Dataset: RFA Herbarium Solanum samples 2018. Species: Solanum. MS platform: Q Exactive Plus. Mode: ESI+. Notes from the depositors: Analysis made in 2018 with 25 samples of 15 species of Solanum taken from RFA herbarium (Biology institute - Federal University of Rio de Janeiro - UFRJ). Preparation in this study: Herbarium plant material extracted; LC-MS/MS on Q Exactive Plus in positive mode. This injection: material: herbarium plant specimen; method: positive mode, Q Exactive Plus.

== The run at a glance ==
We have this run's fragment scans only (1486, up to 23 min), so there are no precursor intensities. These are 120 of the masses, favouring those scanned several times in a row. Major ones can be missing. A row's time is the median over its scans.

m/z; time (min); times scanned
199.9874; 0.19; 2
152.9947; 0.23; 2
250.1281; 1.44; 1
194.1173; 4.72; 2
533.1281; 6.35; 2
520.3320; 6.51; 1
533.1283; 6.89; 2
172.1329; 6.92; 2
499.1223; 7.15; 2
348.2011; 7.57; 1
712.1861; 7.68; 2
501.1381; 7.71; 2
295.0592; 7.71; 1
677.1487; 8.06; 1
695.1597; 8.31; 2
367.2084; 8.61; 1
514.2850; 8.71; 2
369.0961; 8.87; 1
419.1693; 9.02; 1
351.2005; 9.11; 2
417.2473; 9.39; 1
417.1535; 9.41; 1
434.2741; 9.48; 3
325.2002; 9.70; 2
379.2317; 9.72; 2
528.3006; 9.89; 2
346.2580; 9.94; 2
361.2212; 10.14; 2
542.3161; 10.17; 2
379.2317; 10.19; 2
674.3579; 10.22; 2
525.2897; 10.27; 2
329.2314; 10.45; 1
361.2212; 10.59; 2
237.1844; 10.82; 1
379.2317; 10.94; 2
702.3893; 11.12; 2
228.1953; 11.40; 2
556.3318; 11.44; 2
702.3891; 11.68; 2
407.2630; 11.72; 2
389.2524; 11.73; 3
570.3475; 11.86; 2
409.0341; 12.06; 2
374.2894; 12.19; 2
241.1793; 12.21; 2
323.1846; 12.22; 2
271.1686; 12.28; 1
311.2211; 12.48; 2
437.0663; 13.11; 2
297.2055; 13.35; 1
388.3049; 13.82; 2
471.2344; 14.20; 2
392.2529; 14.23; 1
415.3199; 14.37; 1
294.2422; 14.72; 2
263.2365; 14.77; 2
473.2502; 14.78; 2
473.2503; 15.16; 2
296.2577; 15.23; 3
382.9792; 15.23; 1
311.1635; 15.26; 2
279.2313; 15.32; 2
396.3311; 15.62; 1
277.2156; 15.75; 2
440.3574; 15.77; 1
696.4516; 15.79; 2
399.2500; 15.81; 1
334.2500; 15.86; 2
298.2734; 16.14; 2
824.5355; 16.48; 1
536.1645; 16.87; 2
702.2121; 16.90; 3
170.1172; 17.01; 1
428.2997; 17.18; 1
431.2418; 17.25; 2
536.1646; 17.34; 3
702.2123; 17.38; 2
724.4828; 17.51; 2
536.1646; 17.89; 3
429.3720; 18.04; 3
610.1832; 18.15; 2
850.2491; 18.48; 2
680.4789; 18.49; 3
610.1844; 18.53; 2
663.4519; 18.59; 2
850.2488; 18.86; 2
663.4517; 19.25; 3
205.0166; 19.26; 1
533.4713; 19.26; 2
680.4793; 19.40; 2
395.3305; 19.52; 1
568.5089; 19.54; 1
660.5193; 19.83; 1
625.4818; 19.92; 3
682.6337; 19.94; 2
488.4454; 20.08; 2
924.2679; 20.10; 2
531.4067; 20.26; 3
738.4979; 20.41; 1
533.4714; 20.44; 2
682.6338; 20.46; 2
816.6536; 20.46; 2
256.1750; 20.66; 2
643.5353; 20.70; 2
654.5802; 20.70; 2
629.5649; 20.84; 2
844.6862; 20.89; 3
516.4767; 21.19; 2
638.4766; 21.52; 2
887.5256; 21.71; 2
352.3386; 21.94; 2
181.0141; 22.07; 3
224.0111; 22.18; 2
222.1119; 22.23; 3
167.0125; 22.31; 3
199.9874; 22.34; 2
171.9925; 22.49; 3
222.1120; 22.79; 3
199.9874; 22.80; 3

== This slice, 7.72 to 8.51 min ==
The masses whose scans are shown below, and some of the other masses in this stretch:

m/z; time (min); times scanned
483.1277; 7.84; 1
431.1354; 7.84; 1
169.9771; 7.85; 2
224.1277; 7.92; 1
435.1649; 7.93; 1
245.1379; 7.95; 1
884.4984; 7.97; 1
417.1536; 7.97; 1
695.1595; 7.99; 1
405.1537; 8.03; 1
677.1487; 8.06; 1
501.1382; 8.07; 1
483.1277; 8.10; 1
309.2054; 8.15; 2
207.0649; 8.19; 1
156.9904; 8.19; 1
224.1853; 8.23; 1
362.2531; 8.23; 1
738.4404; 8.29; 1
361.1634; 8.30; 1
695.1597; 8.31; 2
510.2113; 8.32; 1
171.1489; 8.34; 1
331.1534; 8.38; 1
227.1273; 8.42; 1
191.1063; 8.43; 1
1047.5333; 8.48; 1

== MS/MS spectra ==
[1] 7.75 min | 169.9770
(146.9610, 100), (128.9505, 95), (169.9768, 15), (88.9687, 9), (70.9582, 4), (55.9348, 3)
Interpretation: Reads as inorganic or metal-containing ion. Confidence 0.80.

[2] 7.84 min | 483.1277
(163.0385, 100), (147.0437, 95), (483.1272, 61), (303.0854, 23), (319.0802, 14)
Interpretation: Composition C25H23O10+; not identified further. Confidence 1.00.
Assigned peaks: 483.1272: C25H23O10+ (precursor); 319.0802: C16H15O7+ (C9H8O3 lost); 303.0854: C16H15O6+ (C9H8O4 lost); 163.0385: C9H7O3+; 147.0437: C9H7O2+

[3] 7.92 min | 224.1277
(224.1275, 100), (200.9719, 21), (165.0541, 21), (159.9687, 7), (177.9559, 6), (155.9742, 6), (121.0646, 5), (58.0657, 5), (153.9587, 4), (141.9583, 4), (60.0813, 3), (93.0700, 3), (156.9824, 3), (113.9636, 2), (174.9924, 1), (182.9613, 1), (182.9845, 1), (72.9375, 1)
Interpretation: Ion formula probably C12H18NO3+.

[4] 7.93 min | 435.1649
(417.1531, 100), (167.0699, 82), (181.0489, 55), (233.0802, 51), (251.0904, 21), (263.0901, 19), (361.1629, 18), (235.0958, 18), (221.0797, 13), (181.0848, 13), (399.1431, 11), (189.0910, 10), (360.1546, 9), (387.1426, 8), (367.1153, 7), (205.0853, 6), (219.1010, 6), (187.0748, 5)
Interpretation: Tentatively Ciwujiatone, COc1cc(C(=O)C2COC(c3cc(OC)c(O)c(OC)c3)C2CO)cc(OC)c1O or a related isomer (C22H26O9, [M+H]+). Confidence 0.52. Class: Furanoid lignans.
Candidates for C22H26O9 [M+H]+, with the chance of each: 0.38 Ciwujiatone, COc1cc(C(=O)C2COC(c3cc(OC)c(O)c(OC)c3)C2CO)cc(OC)c1O; 0.03 COc1cc(C2OCC3C2COC3(O)c2cc(OC)c(O)c(OC)c2)cc(OC)c1O (in silico); 0.59 something else
Assigned peaks: 417.1531: C22H25O8+ (H2O lost); 399.1431: C22H23O7+ (2 H2O lost); 387.1426: C21H23O7+ (CH4O2 lost); 361.1629: C20H25O6+ (C2H2O3 lost); 263.0901: C14H15O5+ (C8H12O4 lost); 251.0904: C13H15O5+ (C9H12O4 lost); 235.0958: C13H15O4+; 233.0802: C13H13O4+; 221.0797: C12H13O4+; 219.1010: C13H15O3+; 205.0853: C12H13O3+; 189.0910: C12H13O2+; 187.0748: C12H11O2+; 181.0848: C10H13O3+; 181.0489: C9H9O4+; 167.0699: C9H11O3+

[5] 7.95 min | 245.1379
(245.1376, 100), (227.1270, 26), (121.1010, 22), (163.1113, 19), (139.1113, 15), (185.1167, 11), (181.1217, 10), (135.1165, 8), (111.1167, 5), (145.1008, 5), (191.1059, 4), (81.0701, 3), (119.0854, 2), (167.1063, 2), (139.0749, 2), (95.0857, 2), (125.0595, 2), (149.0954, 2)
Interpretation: Ion C12H21O5+, likely [M+H]+ of C12H20O5; structure open. Confidence 0.93.
Candidates for C12H20O5 [M+H]+, with the chance of each: 0.09 Pandangolide 1a, CC1CCCCCC(O)C(=O)C(O)CC(=O)O1; 0.05 6-[5-(carboxymethyl)oxolan-2-yl]hexanoic acid, O=C(O)CCCCCC1CCC(CC(=O)O)O1; 0.03 O=C(O)CCCCCCCC1OC(=O)CC1O; 0.83 something else
Assigned peaks: 245.1376: C12H21O5+ (precursor); 227.1270: C12H19O4+ (H2O lost); 191.1059: C12H15O2+ (3 H2O lost); 185.1167: C10H17O3+ (C2H4O2 lost); 181.1217: C11H17O2+ (CH2O2 + H2O lost); 167.1063: C10H15O2+ (C2H6O3 lost); 163.1113: C11H15O+; 149.0954: C10H13O+; 145.1008: C11H13+; 139.1113: C9H15O+ (C3H6O4 lost); 139.0749: C8H11O2+ (C4H10O3 lost); 135.1165: C10H15+ (C2H6O5 lost); 125.0595: C7H9O2+ (C5H12O3 lost); 121.1010: C9H13+ (C3H8O5 lost); 119.0854: C9H11+; 111.1167: C8H15+ (C4H6O5 lost); 95.0857: C7H11+ (C5H10O5 lost); 81.0701: C6H9+ (C6H12O5 lost)

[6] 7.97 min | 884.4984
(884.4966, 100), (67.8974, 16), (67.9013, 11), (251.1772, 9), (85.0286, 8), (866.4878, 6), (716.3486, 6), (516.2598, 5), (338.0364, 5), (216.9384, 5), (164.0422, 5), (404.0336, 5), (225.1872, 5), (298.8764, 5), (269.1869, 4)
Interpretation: Ion formula probably C45H74NO16+.

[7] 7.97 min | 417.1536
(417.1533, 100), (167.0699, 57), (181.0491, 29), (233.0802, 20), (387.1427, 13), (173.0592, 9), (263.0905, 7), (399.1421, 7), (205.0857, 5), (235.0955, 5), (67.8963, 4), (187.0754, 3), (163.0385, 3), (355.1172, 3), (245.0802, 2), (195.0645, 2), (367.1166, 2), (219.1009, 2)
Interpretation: Elutes with scan 4, and together they fit one molecule, C22H26O9, as [M+H]+ there and [M+H-H2O]+ here. That would make the ion C22H25O8+.
Assigned peaks: 417.1533: C22H25O8+ (precursor); 399.1421: C22H23O7+ (H2O lost); 387.1427: C21H23O7+ (CH2O lost); 355.1172: C20H19O6+ (C2H6O2 lost); 263.0905: C14H15O5+ (C8H10O3 lost); 245.0802: C14H13O4+ (C8H12O4 lost); 235.0955: C13H15O4+ (C9H10O4 lost); 233.0802: C13H13O4+ (C9H12O4 lost); 205.0857: C12H13O3+; 195.0645: C10H11O4+; 187.0754: C12H11O2+; 181.0491: C9H9O4+; 173.0592: C11H9O2+; 167.0699: C9H11O3+; 163.0385: C9H7O3+

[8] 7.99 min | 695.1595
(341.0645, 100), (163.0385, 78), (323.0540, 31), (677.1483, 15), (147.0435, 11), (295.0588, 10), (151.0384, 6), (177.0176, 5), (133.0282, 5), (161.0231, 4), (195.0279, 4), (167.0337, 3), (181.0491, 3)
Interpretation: Ion C34H31O16+, likely [M+H]+ of C34H30O16; structure open. Confidence 0.94. Class: Organooxygen compounds.
Assigned peaks: 677.1483: C34H29O15+ (H2O lost); 341.0645: C18H13O7+; 323.0540: C18H11O6+; 295.0588: C17H11O5+; 195.0279: C9H7O5+; 177.0176: C9H5O4+; 163.0385: C9H7O3+; 161.0231: C9H5O3+; 151.0384: C8H7O3+; 147.0435: C9H7O2+; 133.0282: C8H5O2+

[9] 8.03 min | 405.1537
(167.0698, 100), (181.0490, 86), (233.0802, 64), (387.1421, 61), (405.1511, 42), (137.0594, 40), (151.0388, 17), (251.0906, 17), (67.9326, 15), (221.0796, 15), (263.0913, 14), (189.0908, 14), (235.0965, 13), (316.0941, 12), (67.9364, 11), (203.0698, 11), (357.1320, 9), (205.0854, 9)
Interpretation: Ion C21H25O8+, likely [M+H]+ of C21H24O8; structure open. Confidence 0.94. Class: Furanoid lignans.
Candidates for C21H24O8 [M+H]+, with the chance of each: 0.46 COc1cc(C2OCC(C(=O)c3cc(OC)c(O)c(OC)c3)C2CO)ccc1O; 0.54 something else
Assigned peaks: 405.1511: C21H25O8+ (precursor); 387.1421: C21H23O7+ (H2O lost); 357.1320: C20H21O6+ (CH4O2 lost); 316.0941: C17H16O6+•; 263.0913: C14H15O5+ (C7H10O3 lost); 251.0906: C13H15O5+ (C8H10O3 lost); 235.0965: C13H15O4+ (C8H10O4 lost); 233.0802: C13H13O4+ (C8H12O4 lost); 221.0796: C12H13O4+ (C9H12O4 lost); 205.0854: C12H13O3+; 203.0698: C12H11O3+; 189.0908: C12H13O2+; 181.0490: C9H9O4+; 167.0698: C9H11O3+; 151.0388: C8H7O3+; 137.0594: C8H9O2+

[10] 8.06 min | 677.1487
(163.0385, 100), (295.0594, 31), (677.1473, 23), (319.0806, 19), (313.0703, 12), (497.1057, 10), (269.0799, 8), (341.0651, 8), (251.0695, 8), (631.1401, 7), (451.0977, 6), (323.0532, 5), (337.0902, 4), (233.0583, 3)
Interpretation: Comes out with scan 8, and together they fit one molecule, C34H30O16, as [M+H]+ there and [M+H-H2O]+ here. The ion is then C34H29O15+.
Assigned peaks: 677.1473: C34H29O15+ (precursor); 497.1057: C25H21O11+ (C9H8O4 lost); 341.0651: C18H13O7+; 319.0806: C16H15O7+; 313.0703: C17H13O6+; 295.0594: C17H11O5+; 269.0799: C16H13O4+; 251.0695: C16H11O3+; 163.0385: C9H7O3+

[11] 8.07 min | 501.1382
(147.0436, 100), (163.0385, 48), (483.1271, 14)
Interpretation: Composition C25H25O11+; not identified further. Confidence 1.00. Class: Organooxygen compounds.
Assigned peaks: 483.1271: C25H23O10+ (H2O lost); 163.0385: C9H7O3+; 147.0436: C9H7O2+

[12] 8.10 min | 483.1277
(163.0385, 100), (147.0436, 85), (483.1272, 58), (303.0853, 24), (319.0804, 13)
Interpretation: Composition C25H23O10+; not identified further. Confidence 1.00.
Assigned peaks: 483.1272: C25H23O10+ (precursor); 319.0804: C16H15O7+ (C9H8O3 lost); 303.0853: C16H15O6+ (C9H8O4 lost); 163.0385: C9H7O3+; 147.0436: C9H7O2+

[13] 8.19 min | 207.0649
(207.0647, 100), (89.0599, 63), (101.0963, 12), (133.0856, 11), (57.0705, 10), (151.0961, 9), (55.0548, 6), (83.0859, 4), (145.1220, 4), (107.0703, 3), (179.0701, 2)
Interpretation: Ion formula probably C11H11O4+. This scan alone may not settle the call.

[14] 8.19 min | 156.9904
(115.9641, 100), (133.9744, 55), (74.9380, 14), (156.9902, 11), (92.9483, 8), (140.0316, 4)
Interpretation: Reads as inorganic or metal-containing ion. Confidence 0.80.

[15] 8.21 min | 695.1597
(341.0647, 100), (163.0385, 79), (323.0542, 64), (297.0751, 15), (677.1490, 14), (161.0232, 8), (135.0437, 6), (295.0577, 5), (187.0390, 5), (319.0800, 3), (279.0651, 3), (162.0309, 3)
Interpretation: Ion C34H31O16+, likely [M+H]+ of C34H30O16; structure open. Confidence 0.95. Class: Organooxygen compounds.
Assigned peaks: 677.1490: C34H29O15+ (H2O lost); 341.0647: C18H13O7+; 323.0542: C18H11O6+; 297.0751: C17H13O5+; 187.0390: C11H7O3+; 163.0385: C9H7O3+; 161.0232: C9H5O3+; 135.0437: C8H7O2+

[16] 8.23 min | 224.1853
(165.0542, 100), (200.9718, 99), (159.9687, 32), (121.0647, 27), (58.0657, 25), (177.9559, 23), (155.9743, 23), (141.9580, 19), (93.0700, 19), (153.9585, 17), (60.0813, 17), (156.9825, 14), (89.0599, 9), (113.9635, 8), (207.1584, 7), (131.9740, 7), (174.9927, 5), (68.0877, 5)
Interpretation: Ion formula probably C10H26NO4+.

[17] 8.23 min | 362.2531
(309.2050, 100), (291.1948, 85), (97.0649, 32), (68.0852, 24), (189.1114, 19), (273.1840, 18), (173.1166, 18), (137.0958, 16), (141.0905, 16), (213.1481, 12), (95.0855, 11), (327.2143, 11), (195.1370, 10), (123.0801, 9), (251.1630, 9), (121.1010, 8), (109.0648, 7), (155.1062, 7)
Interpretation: Ion C18H36NO6+, likely [M+NH4]+ of C18H32O6; structure open. Confidence 0.94.
Assigned peaks: 309.2050: C18H29O4+ (2 H2O + NH3 lost); 291.1948: C18H27O3+; 273.1840: C18H25O2+; 251.1630: C15H23O3+; 213.1481: C12H21O3+ (C6H15NO3 lost); 195.1370: C12H19O2+; 189.1114: C9H17O4+ (C9H19NO2 lost); 173.1166: C9H17O3+ (C9H19NO3 lost); 155.1062: C9H15O2+; 141.0905: C8H13O2+; 137.0958: C9H13O+; 123.0801: C8H11O+; 121.1010: C9H13+; 109.0648: C7H9O+; 97.0649: C6H9O+; 95.0855: C7H11+

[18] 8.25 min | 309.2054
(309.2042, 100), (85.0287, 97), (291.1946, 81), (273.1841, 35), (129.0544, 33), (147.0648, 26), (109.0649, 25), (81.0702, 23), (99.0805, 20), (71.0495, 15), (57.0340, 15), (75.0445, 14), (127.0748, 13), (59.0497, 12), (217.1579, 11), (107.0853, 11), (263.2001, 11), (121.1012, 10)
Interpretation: Composition C18H29O4+; not identified further. Confidence 0.92.
Assigned peaks: 309.2042: C18H29O4+ (precursor); 291.1946: C18H27O3+ (H2O lost); 273.1841: C18H25O2+ (2 H2O lost); 263.2001: C17H27O2+ (CH2O2 lost); 217.1579: C15H21O+ (C3H8O3 lost); 147.0648: C6H11O4+ (C12H18 lost); 129.0544: C6H9O3+ (C12H20O lost); 127.0748: C7H11O2+ (C11H18O2 lost); 121.1012: C9H13+ (C9H16O4 lost); 109.0649: C7H9O+; 107.0853: C8H11+; 99.0805: C6H11O+; 85.0287: C4H5O2+; 81.0702: C6H9+; 75.0445: C3H7O2+; 71.0495: C4H7O+; 59.0497: C3H7O+; 57.0340: C3H5O+

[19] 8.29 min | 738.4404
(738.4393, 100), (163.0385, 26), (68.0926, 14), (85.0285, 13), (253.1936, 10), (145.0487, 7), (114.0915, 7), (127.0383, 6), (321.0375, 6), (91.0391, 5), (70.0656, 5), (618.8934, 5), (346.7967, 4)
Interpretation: Small ions: 127.0383 C6H7O3+, 114.0915 C6H12NO+, 91.0391 C3H7O3+, 85.0285 C4H5O2+.

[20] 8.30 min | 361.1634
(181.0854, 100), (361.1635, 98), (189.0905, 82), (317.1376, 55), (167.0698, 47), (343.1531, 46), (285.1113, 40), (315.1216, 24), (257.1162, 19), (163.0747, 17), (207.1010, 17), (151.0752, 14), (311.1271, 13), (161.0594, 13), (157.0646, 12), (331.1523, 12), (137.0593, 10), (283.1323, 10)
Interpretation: Composition C20H25O6+; not identified further. Confidence 1.00.
Assigned peaks: 361.1635: C20H25O6+ (precursor); 343.1531: C20H23O5+ (H2O lost); 331.1523: C19H23O5+ (CH2O lost); 317.1376: C18H21O5+ (C2H4O lost); 315.1216: C18H19O5+ (C2H6O lost); 311.1271: C19H19O4+; 285.1113: C17H17O4+ (C3H8O2 lost); 283.1323: C18H19O3+ (C2H6O3 lost); 257.1162: C16H17O3+ (C4H8O3 lost); 207.1010: C12H15O3+ (C8H10O3 lost); 189.0905: C12H13O2+ (C8H12O4 lost); 181.0854: C10H13O3+ (C10H12O3 lost); 167.0698: C9H11O3+ (C11H14O3 lost); 163.0747: C10H11O2+ (C10H14O4 lost); 161.0594: C10H9O2+; 157.0646: C11H9O+; 151.0752: C9H11O2+; 137.0593: C8H9O2+

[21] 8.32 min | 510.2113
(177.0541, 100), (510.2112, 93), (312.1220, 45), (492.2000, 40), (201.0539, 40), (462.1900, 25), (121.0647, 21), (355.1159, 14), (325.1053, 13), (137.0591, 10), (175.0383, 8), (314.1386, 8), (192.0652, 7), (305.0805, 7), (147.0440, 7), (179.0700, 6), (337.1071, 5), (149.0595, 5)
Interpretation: Composition C28H32NO8+; not identified further. Confidence 1.00. Class: Lignan glycosides.
Assigned peaks: 510.2112: C28H32NO8+ (precursor); 492.2000: C28H30NO7+ (H2O lost); 462.1900: C27H28NO6+ (CH4O2 lost); 355.1159: C20H19O6+ (C8H13NO2 lost); 337.1071: C20H17O5+ (C8H15NO3 lost); 325.1053: C19H17O5+ (C9H15NO3 lost); 314.1386: C18H20NO4+ (C10H12O4 lost); 312.1220: C18H18NO4+ (C10H14O4 lost); 305.0805: C19H13O4+; 201.0539: C12H9O3+; 192.0652: C10H10NO3+; 179.0700: C10H11O3+; 177.0541: C10H9O3+; 175.0383: C10H7O3+; 149.0595: C9H9O2+; 147.0440: C9H7O2+; 137.0591: C8H9O2+; 121.0647: C8H9O+

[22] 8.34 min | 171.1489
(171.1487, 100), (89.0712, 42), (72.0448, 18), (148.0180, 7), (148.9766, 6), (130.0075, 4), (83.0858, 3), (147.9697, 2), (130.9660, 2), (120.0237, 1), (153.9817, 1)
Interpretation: Tentatively 3-Cyclohexyl-1,1-dimethylurea, CN(C)C(=O)NC1CCCCC1 (C9H18N2O, [M+H]+). Confidence 0.57.
Candidates for C9H18N2O [M+H]+, with the chance of each: 0.57 3-Cyclohexyl-1,1-dimethylurea, CN(C)C(=O)NC1CCCCC1; 0.43 something else
Assigned peaks: 171.1487: C9H19N2O+ (precursor); 89.0712: C3H9N2O+ (C6H10 lost); 83.0858: C6H11+ (C3H8N2O lost); 72.0448: C3H6NO+ (C6H13N lost)

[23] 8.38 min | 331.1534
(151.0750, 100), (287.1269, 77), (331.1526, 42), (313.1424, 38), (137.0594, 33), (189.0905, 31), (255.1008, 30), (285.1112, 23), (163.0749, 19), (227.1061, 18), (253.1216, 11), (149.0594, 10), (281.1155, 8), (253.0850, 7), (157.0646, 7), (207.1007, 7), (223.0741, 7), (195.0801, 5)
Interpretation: Composition C19H23O5+; not identified further. Confidence 1.00.
Candidates for C19H22O5 [M+H]+, with the chance of each: 0.08 Tetrahydrosappanone A Trimethyl Ether, COc1ccc2c(c1)OCC(Cc1ccc(OC)c(OC)c1)C2O; 0.07 COc1cc(C2Cc3cc(CCCO)cc(OC)c3O2)ccc1O (in silico); 0.04 Fragransol B, COc1cc(C2Oc3c(OC)cc(CCO)cc3C2C)ccc1O; 0.81 something else
Assigned peaks: 331.1526: C19H23O5+ (precursor); 313.1424: C19H21O4+ (H2O lost); 287.1269: C17H19O4+ (C2H4O lost); 285.1112: C17H17O4+ (C2H6O lost); 255.1008: C16H15O3+ (C3H8O2 lost); 253.1216: C17H17O2+ (C2H6O3 lost); 253.0850: C16H13O3+; 227.1061: C15H15O2+ (C4H8O3 lost); 207.1007: C12H15O3+ (C7H8O2 lost); 195.0801: C14H11O+ (C5H12O4 lost); 189.0905: C12H13O2+ (C7H10O3 lost); 163.0749: C10H11O2+ (C9H12O3 lost); 157.0646: C11H9O+ (C8H14O4 lost); 151.0750: C9H11O2+ (C10H12O3 lost); 149.0594: C9H9O2+ (C10H14O3 lost); 137.0594: C8H9O2+ (C11H14O3 lost)

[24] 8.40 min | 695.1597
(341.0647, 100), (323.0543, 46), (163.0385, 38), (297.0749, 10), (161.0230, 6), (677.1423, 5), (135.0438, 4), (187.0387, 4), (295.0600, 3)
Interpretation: Ion C34H31O16+, likely [M+H]+ of C34H30O16; structure open. Confidence 0.95.
Assigned peaks: 341.0647: C18H13O7+; 323.0543: C18H11O6+; 297.0749: C17H13O5+; 163.0385: C9H7O3+; 161.0230: C9H5O3+

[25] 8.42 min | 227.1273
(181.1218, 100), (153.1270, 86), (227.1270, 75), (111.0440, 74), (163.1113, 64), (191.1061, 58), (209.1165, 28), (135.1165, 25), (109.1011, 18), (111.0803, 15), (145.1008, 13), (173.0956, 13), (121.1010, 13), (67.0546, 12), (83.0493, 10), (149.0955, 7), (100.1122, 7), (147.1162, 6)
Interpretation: Ion C12H19O4+, likely [M+H]+ of C12H18O4; structure open. Confidence 0.84.
Assigned peaks: 227.1270: C12H19O4+ (precursor); 209.1165: C12H17O3+ (H2O lost); 191.1061: C12H15O2+ (2 H2O lost); 181.1218: C11H17O2+ (CH2O2 lost); 173.0956: C12H13O+ (3 H2O lost); 163.1113: C11H15O+ (CH2O2 + H2O lost); 153.1270: C10H17O+ (C2H2O3 lost); 149.0955: C10H13O+ (C2H6O3 lost); 147.1162: C11H15+ (CH4O4 lost); 145.1008: C11H13+; 135.1165: C10H15+ (C2H4O4 lost); 121.1010: C9H13+ (C3H6O4 lost); 111.0803: C7H11O+ (C5H8O3 lost); 111.0440: C6H7O2+ (C6H12O2 lost); 109.1011: C8H13+ (C4H6O4 lost); 83.0493: C5H7O+ (C7H12O3 lost); 67.0546: C5H7+ (C7H12O4 lost)

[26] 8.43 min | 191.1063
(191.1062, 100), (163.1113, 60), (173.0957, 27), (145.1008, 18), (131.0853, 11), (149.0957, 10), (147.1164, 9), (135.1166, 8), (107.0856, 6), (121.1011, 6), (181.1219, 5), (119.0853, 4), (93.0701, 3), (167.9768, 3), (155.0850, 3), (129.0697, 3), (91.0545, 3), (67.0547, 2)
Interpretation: Appears at about the same time as scan 25, and together they fit one molecule, C12H18O4, as [M+H]+ there and [M+H-2H2O]+ here. The ion is then C12H15O2+.
Assigned peaks: 191.1062: C12H15O2+ (precursor); 173.0957: C12H13O+ (H2O lost); 163.1113: C11H15O+ (CO lost); 155.0850: C12H11+ (2 H2O lost); 149.0957: C10H13O+ (C2H2O lost); 147.1164: C11H15+ (CO2 lost); 145.1008: C11H13+ (CH2O2 lost); 135.1166: C10H15+ (C2O2 lost); 131.0853: C10H11+ (C2H4O2 lost); 129.0697: C10H9+ (C2H6O2 lost); 121.1011: C9H13+ (C3H2O2 lost); 119.0853: C9H11+ (C3H4O2 lost); 107.0856: C8H11+ (C4H4O2 lost); 93.0701: C7H9+ (C5H6O2 lost); 91.0545: C7H7+ (C5H8O2 lost); 67.0547: C5H7+ (C7H8O2 lost)

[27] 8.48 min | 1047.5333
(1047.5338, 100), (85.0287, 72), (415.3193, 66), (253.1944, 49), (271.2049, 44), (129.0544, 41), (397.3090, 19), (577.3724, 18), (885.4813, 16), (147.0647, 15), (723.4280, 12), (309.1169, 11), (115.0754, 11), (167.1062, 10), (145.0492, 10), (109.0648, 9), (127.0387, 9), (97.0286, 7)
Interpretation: Ion C51H83O22+, likely [M+H-H2O]+ of C51H84O23; structure open. Confidence 0.92. Class: Steroids and steroid derivatives.
Candidates for C51H84O23 [M+H-H2O]+, with the chance of each: 0.07 CC(CCC1(O)OC2CC3C4CC=C5CC(OC6OC(COC7OC(CO)C(O)C(O)C7O)C(O)C(O)C6OC6OC(C)C(O)C(O)C6O)CCC5(C)C4CCC3(C)C2C1C)COC1OC(CO)C(O)C(O)C1O; 0.04 Protodeltonin, CC(CCC1(O)OC2CC3C4CC=C5CC(OC6OC(CO)C(OC7OC(CO)C(O)C(O)C7O)C(O)C6OC6OC(C)C(O)C(O)C6O)CCC5(C)C4CCC3(C)C2C1C)COC1OC(CO)C(O)C(O)C1O; 0.89 something else
Assigned peaks: 1047.5338: C51H83O22+ (precursor); 885.4813: C45H73O17+ (C6H10O5 lost); 723.4280: C39H63O12+; 577.3724: C33H53O8+; 415.3193: C27H43O3+; 397.3090: C27H41O2+; 309.1169: C12H21O9+; 271.2049: C19H27O+; 253.1944: C19H25+; 167.1062: C10H15O2+; 147.0647: C6H11O4+; 145.0492: C6H9O4+; 129.0544: C6H9O3+; 127.0387: C6H7O3+; 115.0754: C6H11O2+; 109.0648: C7H9O+; 97.0286: C5H5O2+; 85.0287: C4H5O2+

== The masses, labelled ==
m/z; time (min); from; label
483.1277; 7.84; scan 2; C25H23O10+
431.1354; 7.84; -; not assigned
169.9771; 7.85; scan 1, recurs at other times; probably an inorganic or metal-containing ion (perhaps background, or a peak's tail)
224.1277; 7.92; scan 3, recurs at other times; tentatively C12H18NO3+ (perhaps background, or a peak's tail)
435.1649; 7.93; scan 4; tentatively Ciwujiatone or an isomer, C22H26O9 [M+H]+
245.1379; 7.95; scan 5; probably C12H20O5 [M+H]+
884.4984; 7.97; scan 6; tentatively C45H74NO16+
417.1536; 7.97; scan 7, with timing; probably [M+H-H2O]+ of the molecule that gives 435.1649 (tentatively Ciwujiatone or an isomer)
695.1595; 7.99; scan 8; probably C34H30O16 [M+H]+
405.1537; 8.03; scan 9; probably C21H24O8 [M+H]+
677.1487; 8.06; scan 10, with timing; probably [M+H-H2O]+ of the molecule that gives 695.1595 (C34H30O16)
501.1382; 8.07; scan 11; C25H25O11+
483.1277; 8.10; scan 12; C25H23O10+
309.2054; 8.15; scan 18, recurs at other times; C18H29O4+ (perhaps background, or a peak's tail)
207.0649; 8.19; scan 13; tentatively C11H11O4+
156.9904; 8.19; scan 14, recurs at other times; probably an inorganic or metal-containing ion (perhaps background, or a peak's tail)
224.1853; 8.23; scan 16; tentatively C10H26NO4+
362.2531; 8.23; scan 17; probably C18H32O6 [M+NH4]+
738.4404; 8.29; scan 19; not assigned
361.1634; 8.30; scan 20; C20H25O6+
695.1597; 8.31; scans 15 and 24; probably C34H30O16 [M+H]+
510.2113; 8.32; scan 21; C28H32NO8+
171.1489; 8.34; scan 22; tentatively 3-Cyclohexyl-1,1-dimethylurea, C9H18N2O [M+H]+
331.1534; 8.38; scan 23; C19H23O5+
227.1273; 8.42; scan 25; probably C12H18O4 [M+H]+
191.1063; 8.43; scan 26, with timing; probably [M+H-2H2O]+ of the molecule that gives 227.1273 (C12H18O4)
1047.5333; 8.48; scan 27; probably C51H84O23 [M+H-H2O]+

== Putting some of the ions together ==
- At 7.93 min, 2 masses probably come from one molecule, tentatively Ciwujiatone or an isomer (C22H26O9): 435.1649 [M+H]+ and 417.1536 [M+H-H2O]+.
- At 7.99 min, 2 masses probably come from one molecule, C34H30O16: 695.1595 [M+H]+ and 677.1487 [M+H-H2O]+.
- At 8.42 min, 2 masses probably come from one molecule, C12H18O4: 227.1273 [M+H]+ and 191.1063 [M+H-2H2O]+.